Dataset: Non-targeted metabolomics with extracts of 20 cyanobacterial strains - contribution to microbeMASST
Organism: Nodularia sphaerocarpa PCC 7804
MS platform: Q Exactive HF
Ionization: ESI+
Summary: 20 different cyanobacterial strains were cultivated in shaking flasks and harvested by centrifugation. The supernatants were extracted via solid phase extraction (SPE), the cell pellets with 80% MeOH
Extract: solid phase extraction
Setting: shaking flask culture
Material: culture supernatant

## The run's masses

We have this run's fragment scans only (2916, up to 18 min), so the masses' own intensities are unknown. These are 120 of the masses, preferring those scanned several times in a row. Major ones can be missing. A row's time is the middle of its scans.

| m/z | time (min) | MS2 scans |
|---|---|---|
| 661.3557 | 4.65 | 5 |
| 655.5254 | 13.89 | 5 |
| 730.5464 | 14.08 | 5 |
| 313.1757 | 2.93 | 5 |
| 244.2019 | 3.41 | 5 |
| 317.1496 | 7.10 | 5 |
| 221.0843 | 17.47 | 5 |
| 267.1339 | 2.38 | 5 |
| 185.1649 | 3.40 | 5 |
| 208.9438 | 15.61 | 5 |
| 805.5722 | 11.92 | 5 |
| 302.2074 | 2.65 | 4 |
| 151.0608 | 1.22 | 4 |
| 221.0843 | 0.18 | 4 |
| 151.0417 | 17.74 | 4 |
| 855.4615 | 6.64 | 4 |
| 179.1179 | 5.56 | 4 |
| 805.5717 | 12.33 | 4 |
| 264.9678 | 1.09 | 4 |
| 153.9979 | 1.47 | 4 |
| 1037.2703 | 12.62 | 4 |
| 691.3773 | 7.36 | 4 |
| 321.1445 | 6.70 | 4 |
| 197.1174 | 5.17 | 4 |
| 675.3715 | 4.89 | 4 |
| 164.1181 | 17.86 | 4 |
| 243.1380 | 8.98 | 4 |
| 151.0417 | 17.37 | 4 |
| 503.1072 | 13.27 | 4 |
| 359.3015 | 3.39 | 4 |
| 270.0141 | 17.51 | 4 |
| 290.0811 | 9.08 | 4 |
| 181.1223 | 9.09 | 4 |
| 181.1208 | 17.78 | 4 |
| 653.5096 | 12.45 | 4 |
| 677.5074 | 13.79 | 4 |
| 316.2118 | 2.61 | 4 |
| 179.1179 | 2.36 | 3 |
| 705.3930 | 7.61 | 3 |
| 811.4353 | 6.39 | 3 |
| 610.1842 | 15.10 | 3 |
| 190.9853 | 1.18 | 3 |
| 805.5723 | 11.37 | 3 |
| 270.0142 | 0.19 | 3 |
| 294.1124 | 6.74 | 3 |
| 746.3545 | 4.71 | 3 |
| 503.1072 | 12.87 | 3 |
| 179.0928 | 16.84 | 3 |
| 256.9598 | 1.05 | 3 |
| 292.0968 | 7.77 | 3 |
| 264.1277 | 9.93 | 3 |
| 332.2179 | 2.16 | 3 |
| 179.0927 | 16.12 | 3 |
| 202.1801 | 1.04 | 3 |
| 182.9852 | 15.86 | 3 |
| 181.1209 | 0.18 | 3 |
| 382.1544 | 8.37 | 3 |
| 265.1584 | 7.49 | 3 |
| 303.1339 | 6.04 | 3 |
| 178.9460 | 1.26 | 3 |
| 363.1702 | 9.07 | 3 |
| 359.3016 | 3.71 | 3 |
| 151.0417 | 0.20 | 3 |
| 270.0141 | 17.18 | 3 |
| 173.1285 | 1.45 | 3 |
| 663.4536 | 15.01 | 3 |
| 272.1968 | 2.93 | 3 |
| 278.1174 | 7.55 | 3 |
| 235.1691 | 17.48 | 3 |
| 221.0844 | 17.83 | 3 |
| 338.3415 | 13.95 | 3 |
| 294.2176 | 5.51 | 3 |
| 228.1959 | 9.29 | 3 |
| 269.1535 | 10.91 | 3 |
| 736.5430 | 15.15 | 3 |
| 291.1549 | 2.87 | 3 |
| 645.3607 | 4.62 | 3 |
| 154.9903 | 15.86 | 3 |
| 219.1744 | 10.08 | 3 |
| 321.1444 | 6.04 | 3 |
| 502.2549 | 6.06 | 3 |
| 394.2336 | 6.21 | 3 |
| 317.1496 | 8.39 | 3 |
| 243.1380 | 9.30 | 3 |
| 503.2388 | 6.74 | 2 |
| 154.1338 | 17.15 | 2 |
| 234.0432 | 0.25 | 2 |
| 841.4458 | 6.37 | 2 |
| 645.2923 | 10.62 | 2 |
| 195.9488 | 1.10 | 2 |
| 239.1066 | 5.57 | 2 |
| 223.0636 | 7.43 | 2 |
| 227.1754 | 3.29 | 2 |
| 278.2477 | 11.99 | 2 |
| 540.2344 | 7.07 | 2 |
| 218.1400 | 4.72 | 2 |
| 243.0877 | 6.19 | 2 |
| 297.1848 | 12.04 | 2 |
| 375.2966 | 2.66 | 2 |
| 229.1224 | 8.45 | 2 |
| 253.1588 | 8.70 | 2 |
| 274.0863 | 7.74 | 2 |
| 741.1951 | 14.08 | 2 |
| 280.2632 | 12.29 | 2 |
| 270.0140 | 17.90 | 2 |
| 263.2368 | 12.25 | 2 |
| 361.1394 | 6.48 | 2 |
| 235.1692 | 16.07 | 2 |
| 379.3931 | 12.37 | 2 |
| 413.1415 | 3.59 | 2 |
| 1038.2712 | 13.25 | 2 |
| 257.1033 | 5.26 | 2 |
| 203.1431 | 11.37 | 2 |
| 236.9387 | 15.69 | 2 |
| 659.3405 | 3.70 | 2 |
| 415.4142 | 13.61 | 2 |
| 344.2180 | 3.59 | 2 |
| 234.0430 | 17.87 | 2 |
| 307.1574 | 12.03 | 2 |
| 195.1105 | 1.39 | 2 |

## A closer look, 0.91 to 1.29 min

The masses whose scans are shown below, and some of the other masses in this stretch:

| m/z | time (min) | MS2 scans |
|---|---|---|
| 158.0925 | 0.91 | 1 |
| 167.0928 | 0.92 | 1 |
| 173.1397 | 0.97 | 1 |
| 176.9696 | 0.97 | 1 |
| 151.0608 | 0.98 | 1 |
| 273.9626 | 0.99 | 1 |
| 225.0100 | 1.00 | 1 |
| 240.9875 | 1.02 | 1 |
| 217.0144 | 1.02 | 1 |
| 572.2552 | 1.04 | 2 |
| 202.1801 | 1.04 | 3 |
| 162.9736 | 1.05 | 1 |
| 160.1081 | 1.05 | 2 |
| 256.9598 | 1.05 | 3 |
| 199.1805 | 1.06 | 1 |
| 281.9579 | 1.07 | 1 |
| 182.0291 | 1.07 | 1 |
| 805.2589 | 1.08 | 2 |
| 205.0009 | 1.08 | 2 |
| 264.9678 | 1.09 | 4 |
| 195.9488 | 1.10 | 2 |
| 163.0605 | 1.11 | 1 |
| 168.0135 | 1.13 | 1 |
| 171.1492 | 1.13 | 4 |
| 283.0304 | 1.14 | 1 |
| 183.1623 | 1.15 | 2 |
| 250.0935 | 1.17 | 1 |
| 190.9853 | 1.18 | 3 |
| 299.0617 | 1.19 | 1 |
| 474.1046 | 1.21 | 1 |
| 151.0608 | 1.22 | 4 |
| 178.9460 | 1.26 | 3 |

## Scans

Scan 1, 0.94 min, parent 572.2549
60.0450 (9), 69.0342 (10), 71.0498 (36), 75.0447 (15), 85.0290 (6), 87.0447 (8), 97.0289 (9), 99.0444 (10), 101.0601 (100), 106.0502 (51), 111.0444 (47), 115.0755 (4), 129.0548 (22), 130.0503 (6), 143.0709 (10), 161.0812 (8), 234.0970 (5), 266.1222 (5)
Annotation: The ion is best explained as C23H42NO15+.
Peak formulas, by exact mass: 69.0342 = C4H5O+ | 71.0498 = C4H7O+ | 75.0447 = C3H7O2+ | 85.0290 = C4H5O2+ | 87.0447 = C4H7O2+ | 97.0289 = C5H5O2+ | 99.0444 = C5H7O2+ | 101.0601 = C5H9O2+ | 111.0444 = C6H7O2+ | 115.0755 = C6H11O2+ | 129.0548 = C6H9O3+ | 143.0709 = C7H11O3+ | 161.0812 = C7H13O4+ | 234.0970 = C9H16NO6+

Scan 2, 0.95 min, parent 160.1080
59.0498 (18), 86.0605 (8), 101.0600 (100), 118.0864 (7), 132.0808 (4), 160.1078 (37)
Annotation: Likely formula C6H13N3O2 ([M+H]+, ion C6H14N3O2+). Likely class: Carboxylic acids and derivatives.
Chance of each structure for C6H13N3O2 [M+H]+: 0.49 Guanidinobutyric acid methyl ester, COC(=O)CCCNC(=N)N | 0.51 none of these
Peak formulas, by exact mass: 59.0498 = C3H7O+ | 86.0605 = C4H8NO+ | 101.0600 = C5H9O2+ | 118.0864 = C5H12NO2+ | 160.1078 = C6H14N3O2+ (precursor)

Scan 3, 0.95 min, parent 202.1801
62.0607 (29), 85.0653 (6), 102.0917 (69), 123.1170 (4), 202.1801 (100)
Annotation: Neutral formula C11H23NO2 ([M+H]+); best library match 4-Hydroxy-1-(2-hydroxyethyl)-2,2,6,6-tetramethylpiperidine, SMILES CC1(C)CC(O)CC(C)(C)N1CCO.
Peak formulas, by exact mass: 62.0607 = C2H8NO+ | 85.0653 = C5H9O+ | 102.0917 = C5H12NO+ | 123.1170 = C9H15+ | 202.1801 = C11H24NO2+ (precursor)

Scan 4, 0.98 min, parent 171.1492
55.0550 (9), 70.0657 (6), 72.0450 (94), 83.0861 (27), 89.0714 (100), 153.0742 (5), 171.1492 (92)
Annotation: Likely formula C9H18N2O ([M+H]+, ion C9H19N2O+).
Chance of each structure for C9H18N2O [M+H]+: 0.28 3-Cyclohexyl-1,1-dimethylurea, CN(C)C(=O)NC1CCCCC1 | 0.72 none of these
Peak formulas, by exact mass: 55.0550 = C4H7+ | 70.0657 = C4H8N+ | 72.0450 = C3H6NO+ | 83.0861 = C6H11+ | 89.0714 = C3H9N2O+ | 171.1492 = C9H19N2O+ (precursor)

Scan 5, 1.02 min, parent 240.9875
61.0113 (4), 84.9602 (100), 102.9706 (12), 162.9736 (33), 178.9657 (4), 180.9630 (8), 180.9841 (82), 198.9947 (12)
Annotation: Ion formula probably C7H7NaO6P+. This ion alone may not settle the call. Some main peaks are unassigned, so the spectrum may be mixed.

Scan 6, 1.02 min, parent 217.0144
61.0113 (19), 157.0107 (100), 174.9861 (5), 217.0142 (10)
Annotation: Ion formula probably C6H10NaO5S+. This spectrum alone may not be enough to confirm it.
Peak formulas, by exact mass: 61.0113 = C2H5S+ | 157.0107 = C4H6NaO5+ | 217.0142 = C6H10NaO5S+ (precursor)

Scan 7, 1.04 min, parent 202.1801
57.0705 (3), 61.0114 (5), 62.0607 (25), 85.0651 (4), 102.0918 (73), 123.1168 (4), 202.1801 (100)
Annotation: [M+H]+ of C11H23NO2, probably 4-Hydroxy-1-(2-hydroxyethyl)-2,2,6,6-tetramethylpiperidine, CC1(C)CC(O)CC(C)(C)N1CCO. Likely class: Piperidines.
Chance of each structure for C11H23NO2 [M+H]+: 0.78 4-Hydroxy-1-(2-hydroxyethyl)-2,2,6,6-tetramethylpiperidine, CC1(C)CC(O)CC(C)(C)N1CCO | 0.04 1-(2-hydroxyethyl)-2,2,5,6-tetramethylpiperidin-4-ol, CC1C(O)CC(C)(C)N(CCO)C1C | 0.04 1-(2-hydroxyethyl)-2,2,5,5-tetramethylpiperidin-4-ol, CC1(C)CN(CCO)C(C)(C)CC1O | 0.14 none of these
Peak formulas, by exact mass: 57.0705 = C4H9+ | 62.0607 = C2H8NO+ | 85.0651 = C5H9O+ | 102.0918 = C5H12NO+ | 123.1168 = C9H15+ | 202.1801 = C11H24NO2+ (precursor)

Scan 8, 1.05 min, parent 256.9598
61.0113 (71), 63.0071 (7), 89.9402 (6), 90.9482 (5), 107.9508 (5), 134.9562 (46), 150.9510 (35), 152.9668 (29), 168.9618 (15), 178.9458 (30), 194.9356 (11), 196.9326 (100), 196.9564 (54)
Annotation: Reads as inorganic or metal-containing ion.

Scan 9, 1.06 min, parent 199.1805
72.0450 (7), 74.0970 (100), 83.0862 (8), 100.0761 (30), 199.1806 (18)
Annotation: Likely formula C11H22N2O ([M+H]+, ion C11H23N2O+). Likely class: Organic carbonic acids and derivatives.
Chance of each structure for C11H22N2O [M+H]+: 0.20 3-cyclohexyl-1,1-diethylurea, CCN(CC)C(=O)NC1CCCCC1 | 0.80 none of these
Peak formulas, by exact mass: 72.0450 = C3H6NO+ | 74.0970 = C4H12N+ | 83.0862 = C6H11+ | 100.0761 = C5H10NO+ | 199.1806 = C11H23N2O+ (precursor)

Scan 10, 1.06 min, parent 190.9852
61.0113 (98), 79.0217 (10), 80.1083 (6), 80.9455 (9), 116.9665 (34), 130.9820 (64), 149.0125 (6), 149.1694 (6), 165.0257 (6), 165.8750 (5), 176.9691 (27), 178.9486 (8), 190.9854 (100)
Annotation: Reads as inorganic or metal-containing ion.

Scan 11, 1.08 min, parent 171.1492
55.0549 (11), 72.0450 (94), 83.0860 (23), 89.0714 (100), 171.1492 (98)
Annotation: Likely formula C9H18N2O ([M+H]+, ion C9H19N2O+).
Chance of each structure for C9H18N2O [M+H]+: 0.28 3-Cyclohexyl-1,1-dimethylurea, CN(C)C(=O)NC1CCCCC1 | 0.72 none of these
Peak formulas, by exact mass: 55.0549 = C4H7+ | 72.0450 = C3H6NO+ | 83.0860 = C6H11+ | 89.0714 = C3H9N2O+ | 171.1492 = C9H19N2O+ (precursor)

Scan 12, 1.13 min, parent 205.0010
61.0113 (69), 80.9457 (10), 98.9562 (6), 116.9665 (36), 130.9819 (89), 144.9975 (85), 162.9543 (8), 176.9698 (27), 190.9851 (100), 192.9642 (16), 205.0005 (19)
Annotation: Reads as inorganic or metal-containing ion. This scan alone may not settle the call.

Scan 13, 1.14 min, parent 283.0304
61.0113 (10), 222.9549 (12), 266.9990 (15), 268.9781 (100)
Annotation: Reads as inorganic or metal-containing ion.

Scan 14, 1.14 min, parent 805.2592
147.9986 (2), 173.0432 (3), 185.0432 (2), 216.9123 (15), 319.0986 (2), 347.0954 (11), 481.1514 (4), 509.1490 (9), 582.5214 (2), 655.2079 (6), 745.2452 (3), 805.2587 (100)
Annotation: Likely formula C29H50O24 ([M+Na]+, ion C29H50NaO24+). Likely class: Organooxygen compounds.
Chance of each structure for C29H50O24 [M+Na]+: 0.13 CC1OC(O)C(O)C(O)C1OC1OCC(OC2OC(CO)C(OC3OC(CO)C(OC4OC(CO)C(O)C(O)C4O)C(O)C3O)C(O)C2O)C(O)C1O | 0.06 CC1OC(OC2OCC(O)C(O)C2O)C(O)C(O)C1OC1OC(CO)C(O)C(OC2OC(CO)C(O)C(O)C2OC2OC(CO)C(O)C(O)C2O)C1O (in silico) | 0.05 CC1OC(OC2C(O)C(CO)OC(OC3C(OC4C(CO)OC(O)C(O)C4O)OC(CO)C(O)C3OC3OCC(O)C(O)C3O)C2O)C(O)C(O)C1O | 0.04 CC1OC(OC2COC(OC3C(O)C(CO)OC(OC4C(CO)OC(O)C(O)C4O)C3OC3OC(CO)C(O)C(O)C3O)C(O)C2O)C(O)C(O)C1O | 0.72 none of these
Peak formulas, by exact mass: 173.0432 = C5H10NaO5+ | 185.0432 = C6H10NaO5+ | 347.0954 = C12H20NaO10+ | 509.1490 = C18H30NaO15+ | 805.2587 = C29H50NaO24+ (precursor)

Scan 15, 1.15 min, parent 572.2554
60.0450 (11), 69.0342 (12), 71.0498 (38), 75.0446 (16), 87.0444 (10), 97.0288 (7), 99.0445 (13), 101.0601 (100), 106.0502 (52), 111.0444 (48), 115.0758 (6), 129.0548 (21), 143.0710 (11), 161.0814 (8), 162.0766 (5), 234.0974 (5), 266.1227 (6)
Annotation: Ranked ion formulas (unconfirmed): C23H42NO15+, score 0.89. Assuming C23H42NO15+: fragment formulas: 234.0974 C9H16NO6+, 162.0766 C6H12NO4+, 161.0814 C7H13O4+, 143.0710 C7H11O3+, 129.0548 C6H9O3+, 115.0758 C6H11O2+, 111.0444 C6H7O2+, 101.0601 C5H9O2+, 99.0445 C5H7O2+, 97.0288 C5H5O2+, 87.0444 C4H7O2+, 75.0446 C3H7O2+, 71.0498 C4H7O+, 69.0342 C4H5O+. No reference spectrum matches.

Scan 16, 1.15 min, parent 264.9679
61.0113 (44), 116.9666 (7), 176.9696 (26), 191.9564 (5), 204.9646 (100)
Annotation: Reads as inorganic or metal-containing ion.

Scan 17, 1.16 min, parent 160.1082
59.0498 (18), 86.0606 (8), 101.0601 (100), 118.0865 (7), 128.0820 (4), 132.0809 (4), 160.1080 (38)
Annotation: Likely formula C6H13N3O2 ([M+H]+, ion C6H14N3O2+). Likely class: Carboxylic acids and derivatives.
Chance of each structure for C6H13N3O2 [M+H]+: 0.36 Guanidinobutyric acid methyl ester, COC(=O)CCCNC(=N)N | 0.07 delta-guanidinovaleric acid, N=C(N)NCCCCC(=O)O | 0.57 none of these
Peak formulas, by exact mass: 59.0498 = C3H7O+ | 86.0606 = C4H8NO+ | 101.0601 = C5H9O2+ | 118.0865 = C5H12NO2+ | 128.0820 = C5H10N3O+ | 160.1080 = C6H14N3O2+ (precursor)

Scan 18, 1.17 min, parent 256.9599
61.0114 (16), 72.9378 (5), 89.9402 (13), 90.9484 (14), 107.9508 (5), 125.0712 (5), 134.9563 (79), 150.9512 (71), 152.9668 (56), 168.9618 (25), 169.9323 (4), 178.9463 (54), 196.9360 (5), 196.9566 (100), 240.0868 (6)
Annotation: Reads as inorganic or metal-containing ion.

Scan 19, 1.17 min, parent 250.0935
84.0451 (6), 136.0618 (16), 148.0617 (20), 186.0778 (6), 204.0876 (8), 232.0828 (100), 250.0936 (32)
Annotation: Likely formula C10H11N5O3 ([M+H]+, ion C10H12N5O3+).
Chance of each structure for C10H11N5O3 [M+H]+: 0.08 O=C(O)C(=CCNc1ncnc2nc[nH]c12)CO (in silico) | 0.06 8,5'-Cyclo-2'-deoxyadenosine, Nc1ncnc2c1nc1n2C2CC(O)C(O2)C1O | 0.86 none of these
Peak formulas, by exact mass: 84.0451 = C4H6NO+ | 136.0618 = C5H6N5+ | 148.0617 = C6H6N5+ | 186.0778 = C9H8N5+ | 204.0876 = C9H10N5O+ | 232.0828 = C10H10N5O2+ | 250.0936 = C10H12N5O3+ (precursor)

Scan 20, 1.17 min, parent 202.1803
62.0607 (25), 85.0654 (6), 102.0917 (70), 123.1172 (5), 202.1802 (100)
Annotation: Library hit: 4-Hydroxy-1-(2-hydroxyethyl)-2,2,6,6-tetramethylpiperidine; C11H23NO2; [M+H]+; CC1(C)CC(O)CC(C)(C)N1CCO.
Peak formulas, by exact mass: 62.0607 = C2H8NO+ | 85.0654 = C5H9O+ | 102.0917 = C5H12NO+ | 123.1172 = C9H15+ | 202.1802 = C11H24NO2+ (precursor)

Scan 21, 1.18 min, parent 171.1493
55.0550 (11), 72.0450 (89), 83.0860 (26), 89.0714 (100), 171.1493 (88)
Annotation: Likely formula C9H18N2O ([M+H]+, ion C9H19N2O+).
Chance of each structure for C9H18N2O [M+H]+: 0.28 3-Cyclohexyl-1,1-dimethylurea, CN(C)C(=O)NC1CCCCC1 | 0.72 none of these
Peak formulas, by exact mass: 55.0550 = C4H7+ | 72.0450 = C3H6NO+ | 83.0860 = C6H11+ | 89.0714 = C3H9N2O+ | 171.1493 = C9H19N2O+ (precursor)

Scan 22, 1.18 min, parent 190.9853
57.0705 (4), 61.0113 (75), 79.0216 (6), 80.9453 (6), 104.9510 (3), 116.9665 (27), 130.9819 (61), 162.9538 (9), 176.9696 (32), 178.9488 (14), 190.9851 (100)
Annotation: Reads as inorganic or metal-containing ion.

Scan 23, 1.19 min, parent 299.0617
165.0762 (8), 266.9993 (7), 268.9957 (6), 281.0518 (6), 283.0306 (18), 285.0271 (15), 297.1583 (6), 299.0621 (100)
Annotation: Reads as metal adduct ion.

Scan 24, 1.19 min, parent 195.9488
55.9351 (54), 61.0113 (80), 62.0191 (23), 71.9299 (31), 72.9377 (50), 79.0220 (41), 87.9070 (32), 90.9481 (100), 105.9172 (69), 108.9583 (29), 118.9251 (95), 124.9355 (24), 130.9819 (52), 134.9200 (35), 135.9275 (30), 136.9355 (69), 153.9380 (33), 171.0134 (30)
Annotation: Reads as inorganic or metal-containing ion.

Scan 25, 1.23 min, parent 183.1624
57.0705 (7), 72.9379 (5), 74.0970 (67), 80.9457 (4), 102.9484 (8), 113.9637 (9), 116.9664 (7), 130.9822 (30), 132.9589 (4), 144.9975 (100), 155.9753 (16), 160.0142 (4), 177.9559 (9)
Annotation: By mass alone: 74.0970 C4H12N+. Formula: undetermined. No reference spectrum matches.

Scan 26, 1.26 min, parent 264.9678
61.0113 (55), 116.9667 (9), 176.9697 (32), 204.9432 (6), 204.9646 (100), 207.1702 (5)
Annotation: Reads as inorganic or metal-containing ion.

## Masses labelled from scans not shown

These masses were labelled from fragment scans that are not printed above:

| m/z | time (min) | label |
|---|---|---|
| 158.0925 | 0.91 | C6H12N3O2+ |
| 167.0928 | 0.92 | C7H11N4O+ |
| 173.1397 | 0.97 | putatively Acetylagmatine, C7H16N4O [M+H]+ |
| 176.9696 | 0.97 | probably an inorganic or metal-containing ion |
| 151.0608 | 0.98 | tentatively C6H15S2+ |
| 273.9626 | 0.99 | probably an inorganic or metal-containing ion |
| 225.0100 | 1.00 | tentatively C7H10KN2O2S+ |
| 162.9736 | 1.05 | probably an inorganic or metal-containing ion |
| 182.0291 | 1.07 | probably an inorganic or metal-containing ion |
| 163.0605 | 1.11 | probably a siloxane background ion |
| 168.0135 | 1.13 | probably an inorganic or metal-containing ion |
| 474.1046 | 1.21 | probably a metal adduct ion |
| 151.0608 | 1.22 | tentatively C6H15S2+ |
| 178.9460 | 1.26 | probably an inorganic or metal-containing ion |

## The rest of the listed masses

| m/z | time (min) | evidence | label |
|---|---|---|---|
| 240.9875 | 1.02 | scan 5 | tentatively C7H7NaO6P+ (the spectrum may be mixed) |
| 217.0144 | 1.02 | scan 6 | tentatively C6H10NaO5S+ |
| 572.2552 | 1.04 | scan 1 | C23H42NO15+ |
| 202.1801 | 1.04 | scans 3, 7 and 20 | putatively 4-Hydroxy-1-(2-hydroxyethyl)-2,2,6,6-tetramethylpiperidine, C11H23NO2 [M+H]+, usually a lab contaminant |
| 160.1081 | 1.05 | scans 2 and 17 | probably C6H13N3O2 [M+H]+ |
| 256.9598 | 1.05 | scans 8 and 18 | probably an inorganic or metal-containing ion |
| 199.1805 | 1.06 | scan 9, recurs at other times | probably C11H22N2O [M+H]+ (perhaps background, or a peak's tail) |
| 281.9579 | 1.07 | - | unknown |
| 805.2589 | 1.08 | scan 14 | probably C29H50O24 [M+Na]+ |
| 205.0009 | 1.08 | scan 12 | probably an inorganic or metal-containing ion |
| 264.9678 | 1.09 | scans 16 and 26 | probably an inorganic or metal-containing ion |
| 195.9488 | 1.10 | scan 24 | probably an inorganic or metal-containing ion |
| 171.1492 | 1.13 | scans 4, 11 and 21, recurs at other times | probably C9H18N2O [M+H]+ (perhaps background, or a peak's tail) |
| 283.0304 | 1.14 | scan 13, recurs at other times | probably an inorganic or metal-containing ion (perhaps background, or a peak's tail) |
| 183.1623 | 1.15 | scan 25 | unknown |
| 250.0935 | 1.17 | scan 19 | probably C10H11N5O3 [M+H]+ |
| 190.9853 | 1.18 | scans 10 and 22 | probably an inorganic or metal-containing ion |
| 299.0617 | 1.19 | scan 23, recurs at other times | probably a metal adduct ion (perhaps background, or a peak's tail) |